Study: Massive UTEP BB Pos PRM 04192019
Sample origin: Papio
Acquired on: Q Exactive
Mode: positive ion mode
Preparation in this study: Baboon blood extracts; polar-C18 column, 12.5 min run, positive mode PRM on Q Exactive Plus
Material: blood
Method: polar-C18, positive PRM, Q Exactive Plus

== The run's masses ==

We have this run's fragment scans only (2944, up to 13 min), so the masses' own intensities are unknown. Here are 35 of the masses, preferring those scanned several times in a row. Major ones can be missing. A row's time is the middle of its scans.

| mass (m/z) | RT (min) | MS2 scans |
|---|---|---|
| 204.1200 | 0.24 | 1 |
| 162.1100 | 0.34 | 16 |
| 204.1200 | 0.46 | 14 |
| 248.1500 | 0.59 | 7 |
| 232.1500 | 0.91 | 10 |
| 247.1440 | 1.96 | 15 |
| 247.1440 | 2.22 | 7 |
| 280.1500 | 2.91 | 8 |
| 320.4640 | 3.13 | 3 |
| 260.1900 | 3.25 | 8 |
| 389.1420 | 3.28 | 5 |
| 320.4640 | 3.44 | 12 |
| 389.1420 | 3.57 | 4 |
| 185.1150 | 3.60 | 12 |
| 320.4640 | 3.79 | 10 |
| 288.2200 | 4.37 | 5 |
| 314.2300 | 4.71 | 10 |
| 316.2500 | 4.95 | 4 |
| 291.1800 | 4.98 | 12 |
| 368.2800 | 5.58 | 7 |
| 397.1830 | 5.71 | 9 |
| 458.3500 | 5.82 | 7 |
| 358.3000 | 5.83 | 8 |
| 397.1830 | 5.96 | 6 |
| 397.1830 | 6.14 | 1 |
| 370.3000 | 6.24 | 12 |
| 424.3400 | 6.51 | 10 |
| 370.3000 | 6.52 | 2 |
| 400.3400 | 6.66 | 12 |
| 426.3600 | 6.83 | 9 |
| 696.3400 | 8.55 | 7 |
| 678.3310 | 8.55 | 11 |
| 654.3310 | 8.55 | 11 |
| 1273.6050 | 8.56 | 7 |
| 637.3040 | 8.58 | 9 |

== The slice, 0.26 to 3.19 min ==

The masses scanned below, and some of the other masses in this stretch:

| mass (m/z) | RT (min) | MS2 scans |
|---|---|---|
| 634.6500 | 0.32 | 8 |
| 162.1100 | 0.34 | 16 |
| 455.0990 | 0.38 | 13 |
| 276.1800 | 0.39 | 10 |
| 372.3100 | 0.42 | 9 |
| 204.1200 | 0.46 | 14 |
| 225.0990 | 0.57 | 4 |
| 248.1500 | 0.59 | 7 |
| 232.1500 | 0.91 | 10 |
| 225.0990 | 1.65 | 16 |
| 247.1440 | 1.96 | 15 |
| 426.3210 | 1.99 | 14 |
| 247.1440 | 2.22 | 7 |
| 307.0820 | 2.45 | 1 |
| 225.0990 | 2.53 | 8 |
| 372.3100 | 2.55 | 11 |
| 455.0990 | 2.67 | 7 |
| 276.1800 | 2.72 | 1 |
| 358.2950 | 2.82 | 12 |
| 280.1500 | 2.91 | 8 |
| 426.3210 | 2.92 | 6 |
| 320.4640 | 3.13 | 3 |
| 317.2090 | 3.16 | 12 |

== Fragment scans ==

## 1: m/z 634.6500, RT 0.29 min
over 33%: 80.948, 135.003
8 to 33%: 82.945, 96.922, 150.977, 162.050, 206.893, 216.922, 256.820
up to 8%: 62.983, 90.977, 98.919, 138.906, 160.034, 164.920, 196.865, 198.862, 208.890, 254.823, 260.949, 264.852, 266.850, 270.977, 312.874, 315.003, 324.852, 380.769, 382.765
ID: Likely inorganic or metal-containing ion.

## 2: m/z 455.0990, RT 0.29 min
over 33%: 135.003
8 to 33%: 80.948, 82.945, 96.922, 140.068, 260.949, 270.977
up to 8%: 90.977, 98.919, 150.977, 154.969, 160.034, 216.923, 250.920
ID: Likely inorganic or metal-containing ion.

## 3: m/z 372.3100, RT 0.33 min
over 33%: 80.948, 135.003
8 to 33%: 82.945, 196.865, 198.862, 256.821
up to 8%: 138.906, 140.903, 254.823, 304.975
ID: Ion formula probably C21H42NO4+. This scan alone may not settle the call. Some main peaks are unassigned, so the spectrum may be mixed.

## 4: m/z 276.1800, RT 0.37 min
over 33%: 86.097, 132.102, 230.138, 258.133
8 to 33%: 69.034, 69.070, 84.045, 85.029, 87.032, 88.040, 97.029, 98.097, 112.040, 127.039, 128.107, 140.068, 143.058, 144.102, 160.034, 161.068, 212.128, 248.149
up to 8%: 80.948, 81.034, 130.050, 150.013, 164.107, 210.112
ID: Likely inorganic or metal-containing ion. This scan alone may not settle the call.

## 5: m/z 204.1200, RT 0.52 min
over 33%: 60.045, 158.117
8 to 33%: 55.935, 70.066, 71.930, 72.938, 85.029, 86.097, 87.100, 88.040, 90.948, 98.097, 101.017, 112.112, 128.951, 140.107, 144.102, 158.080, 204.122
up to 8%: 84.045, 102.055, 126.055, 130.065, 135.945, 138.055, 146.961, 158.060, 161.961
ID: Likely inorganic or metal-containing ion. This scan alone may not settle the call.

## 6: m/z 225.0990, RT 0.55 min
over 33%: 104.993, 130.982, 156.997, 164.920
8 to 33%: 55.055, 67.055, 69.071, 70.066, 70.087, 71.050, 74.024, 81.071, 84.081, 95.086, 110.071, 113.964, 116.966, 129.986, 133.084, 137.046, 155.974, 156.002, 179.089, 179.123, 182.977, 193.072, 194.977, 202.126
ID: Likely inorganic or metal-containing ion. This scan alone may not settle the call.

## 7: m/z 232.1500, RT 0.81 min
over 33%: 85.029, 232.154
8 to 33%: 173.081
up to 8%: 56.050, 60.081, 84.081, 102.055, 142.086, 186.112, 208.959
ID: Small ions: 60.081 C3H10N+, 56.050 C3H6N+.

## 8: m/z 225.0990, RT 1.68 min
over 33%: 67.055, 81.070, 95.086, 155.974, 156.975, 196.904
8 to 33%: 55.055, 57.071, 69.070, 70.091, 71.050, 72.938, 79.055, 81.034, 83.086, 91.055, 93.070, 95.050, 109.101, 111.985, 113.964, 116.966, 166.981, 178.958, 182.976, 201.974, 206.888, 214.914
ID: Small ions: 109.101 C8H13+, 95.086 C7H11+, 93.070 C7H9+, 91.055 C7H7+, 83.086 C6H11+, 81.070 C6H9+, 79.055 C6H7+, 69.070 C5H9+, 67.055 C5H7+, 57.071 C4H9+, 55.055 C4H7+.

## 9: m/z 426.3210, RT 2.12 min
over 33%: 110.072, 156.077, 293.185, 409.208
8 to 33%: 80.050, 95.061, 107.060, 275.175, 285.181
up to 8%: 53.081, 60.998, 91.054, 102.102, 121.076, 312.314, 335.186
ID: [M+NH4]+ of C24H40O5; best candidate, uncertain: cholic acid, CC(CCC(=O)O)C1CCC2C3C(O)CC4CC(O)CCC4(C)C3CC(O)C12C.
Ranked candidates for C24H40O5 [M+NH4]+: cholic acid, CC(CCC(=O)O)C1CCC2C3C(O)CC4CC(O)CCC4(C)C3CC(O)C12C (64%); none of these (36%)
Fragment ions: m/z 91.054 C7H7+

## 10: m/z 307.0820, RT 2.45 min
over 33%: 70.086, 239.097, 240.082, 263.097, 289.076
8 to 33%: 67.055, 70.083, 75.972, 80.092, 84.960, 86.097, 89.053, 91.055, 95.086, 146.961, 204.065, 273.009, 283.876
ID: Small ions: 91.055 C7H7+, 86.097 C5H12N+, 67.055 C5H7+. Often a marker: 91.055 (benzyl or tropylium); isomers are possible.

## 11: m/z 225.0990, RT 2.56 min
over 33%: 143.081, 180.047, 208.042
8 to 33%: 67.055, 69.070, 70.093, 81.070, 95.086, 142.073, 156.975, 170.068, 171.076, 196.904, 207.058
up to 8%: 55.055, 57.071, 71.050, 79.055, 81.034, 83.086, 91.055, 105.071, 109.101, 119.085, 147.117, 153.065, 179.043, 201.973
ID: Small ions: 95.086 C7H11+, 91.055 C7H7+, 81.070 C6H9+, 69.070 C5H9+, 67.055 C5H7+.

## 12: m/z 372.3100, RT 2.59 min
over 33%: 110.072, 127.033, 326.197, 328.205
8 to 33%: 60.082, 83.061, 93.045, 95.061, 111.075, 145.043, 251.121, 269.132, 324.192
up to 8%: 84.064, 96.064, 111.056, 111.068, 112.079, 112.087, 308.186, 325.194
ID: Ion formula probably C21H42NO4+. This scan alone may not settle the call.

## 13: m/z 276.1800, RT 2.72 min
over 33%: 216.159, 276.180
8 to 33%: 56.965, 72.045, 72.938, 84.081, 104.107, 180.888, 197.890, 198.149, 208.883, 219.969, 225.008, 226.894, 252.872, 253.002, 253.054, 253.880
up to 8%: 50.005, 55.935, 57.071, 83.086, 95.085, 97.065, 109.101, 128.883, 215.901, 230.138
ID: Ion formula probably C13H26NO5+.
Fragment ions: m/z 57.071 C4H9+; m/z 72.045 C3H6NO+; m/z 83.086 C6H11+; m/z 84.081 C5H10N+; m/z 95.085 C7H11+; m/z 97.065 C6H9O+; m/z 104.107 C5H14NO+; m/z 109.101 C8H13+; m/z 198.149 C11H20NO2+ (loss of C2H6O3); m/z 216.159 C11H22NO3+ (loss of C2H4O2); m/z 230.138 C11H20NO4+ (loss of C2H6O); m/z 276.180 C13H26NO5+ precursor

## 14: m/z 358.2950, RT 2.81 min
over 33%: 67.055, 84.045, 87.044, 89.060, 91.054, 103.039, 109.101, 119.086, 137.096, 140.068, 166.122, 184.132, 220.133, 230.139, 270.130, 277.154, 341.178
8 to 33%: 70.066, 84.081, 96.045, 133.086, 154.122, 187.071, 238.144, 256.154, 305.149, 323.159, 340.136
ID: Ion formula probably C20H40NO4+.
Fragment ions: m/z 67.055 C5H7+; m/z 70.066 C4H8N+; m/z 84.045 C4H6NO+; m/z 84.081 C5H10N+; m/z 87.044 C4H7O2+; m/z 91.054 C7H7+; m/z 96.045 C5H6NO+; m/z 103.039 C4H7O3+; m/z 109.101 C8H13+; m/z 119.086 C9H11+; m/z 137.096 C9H13O+; m/z 154.122 C9H16NO+; m/z 166.122 C10H16NO+; m/z 230.139 C11H20NO4+

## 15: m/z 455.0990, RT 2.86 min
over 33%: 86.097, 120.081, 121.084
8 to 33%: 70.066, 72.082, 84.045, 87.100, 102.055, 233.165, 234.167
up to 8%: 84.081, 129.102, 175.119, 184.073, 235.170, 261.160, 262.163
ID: Small ions: 120.081 C8H10N+, 102.055 C4H8NO2+, 86.097 C5H12N+, 84.045 C4H6NO+, 72.082 C4H10N+, 70.066 C4H8N+. Often a marker: 120.081 (phenylalanine immonium), 70.066 (proline immonium); isomers are possible.

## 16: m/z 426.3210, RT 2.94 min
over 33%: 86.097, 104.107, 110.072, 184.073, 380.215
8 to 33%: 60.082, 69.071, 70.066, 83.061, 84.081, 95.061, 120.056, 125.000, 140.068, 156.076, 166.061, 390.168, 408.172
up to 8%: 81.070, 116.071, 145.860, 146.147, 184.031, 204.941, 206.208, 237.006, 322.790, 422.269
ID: Small ions: 116.071 C5H10NO2+, 104.107 C5H14NO+, 95.061 C5H7N2+, 86.097 C5H12N+, 84.081 C5H10N+, 83.061 C4H7N2+, 81.070 C6H9+, 70.066 C4H8N+, 69.071 C5H9+, 60.082 C3H10N+. Often a marker: 104.107 (choline); isomers are possible.

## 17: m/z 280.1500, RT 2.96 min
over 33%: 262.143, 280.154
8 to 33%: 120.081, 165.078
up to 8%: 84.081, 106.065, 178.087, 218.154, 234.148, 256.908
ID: Likely inorganic or metal-containing ion. This scan alone may not settle the call.

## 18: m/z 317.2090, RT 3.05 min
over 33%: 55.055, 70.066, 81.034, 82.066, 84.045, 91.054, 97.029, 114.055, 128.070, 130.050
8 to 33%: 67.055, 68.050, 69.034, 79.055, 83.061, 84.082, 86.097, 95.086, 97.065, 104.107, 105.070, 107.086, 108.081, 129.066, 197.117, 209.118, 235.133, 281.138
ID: Ion formula probably C15H29N2O5+.
Fragment ions: m/z 55.055 C4H7+; m/z 67.055 C5H7+; m/z 68.050 C4H6N+; m/z 69.034 C4H5O+; m/z 70.066 C4H8N+; m/z 79.055 C6H7+; m/z 81.034 C5H5O+; m/z 82.066 C5H8N+; m/z 83.061 C4H7N2+; m/z 84.045 C4H6NO+; m/z 84.082 C5H10N+; m/z 86.097 C5H12N+; m/z 91.054 C7H7+; m/z 95.086 C7H11+; m/z 97.029 C5H5O2+; m/z 97.065 C6H9O+; m/z 104.107 C5H14NO+; m/z 105.070 C8H9+; m/z 107.086 C8H11+; m/z 108.081 C7H10N+; m/z 114.055 C5H8NO2+; m/z 128.070 C6H10NO2+; m/z 129.066 C5H9N2O2+; m/z 130.050 C5H8NO3+; m/z 197.117 C11H17O3+; m/z 209.118 C12H17O3+; m/z 235.133 C14H19O3+

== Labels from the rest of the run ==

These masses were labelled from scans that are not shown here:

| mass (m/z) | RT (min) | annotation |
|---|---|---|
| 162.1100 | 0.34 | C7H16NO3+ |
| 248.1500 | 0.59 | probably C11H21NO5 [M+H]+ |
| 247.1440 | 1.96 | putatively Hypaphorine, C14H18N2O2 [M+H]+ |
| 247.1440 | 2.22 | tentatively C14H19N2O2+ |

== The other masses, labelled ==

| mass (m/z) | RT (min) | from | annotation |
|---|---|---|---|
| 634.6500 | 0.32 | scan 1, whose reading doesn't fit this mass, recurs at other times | unassigned (perhaps background, or a peak's tail) |
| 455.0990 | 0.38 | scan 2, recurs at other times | probably an inorganic or metal-containing ion (perhaps background, or a peak's tail) |
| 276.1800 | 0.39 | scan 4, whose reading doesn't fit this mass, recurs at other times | unassigned (perhaps background, or a peak's tail) |
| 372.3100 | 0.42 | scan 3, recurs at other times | tentatively C21H42NO4+ (the spectrum may be mixed) (perhaps background, or a peak's tail) |
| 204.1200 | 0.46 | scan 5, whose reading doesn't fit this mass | unassigned |
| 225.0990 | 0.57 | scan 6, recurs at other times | probably an inorganic or metal-containing ion (perhaps background, or a peak's tail) |
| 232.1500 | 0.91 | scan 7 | unassigned |
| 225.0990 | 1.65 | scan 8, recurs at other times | unassigned (perhaps background, or a peak's tail) |
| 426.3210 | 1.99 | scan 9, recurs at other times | tentatively cholic acid, C24H40O5 [M+NH4]+ (perhaps background, or a peak's tail) |
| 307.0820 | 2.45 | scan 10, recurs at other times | unassigned (perhaps background, or a peak's tail) |
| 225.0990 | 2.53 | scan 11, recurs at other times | unassigned (perhaps background, or a peak's tail) |
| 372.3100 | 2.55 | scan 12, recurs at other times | tentatively C21H42NO4+ (perhaps background, or a peak's tail) |
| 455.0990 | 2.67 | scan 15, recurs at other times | unassigned (perhaps background, or a peak's tail) |
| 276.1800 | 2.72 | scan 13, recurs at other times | tentatively C13H26NO5+ (perhaps background, or a peak's tail) |
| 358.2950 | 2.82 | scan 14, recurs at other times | tentatively C20H40NO4+ (perhaps background, or a peak's tail) |
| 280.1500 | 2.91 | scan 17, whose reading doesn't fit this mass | unassigned |
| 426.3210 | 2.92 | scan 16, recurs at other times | unassigned (perhaps background, or a peak's tail) |
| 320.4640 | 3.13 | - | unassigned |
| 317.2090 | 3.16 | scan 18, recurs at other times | tentatively C15H29N2O5+ (perhaps background, or a peak's tail) |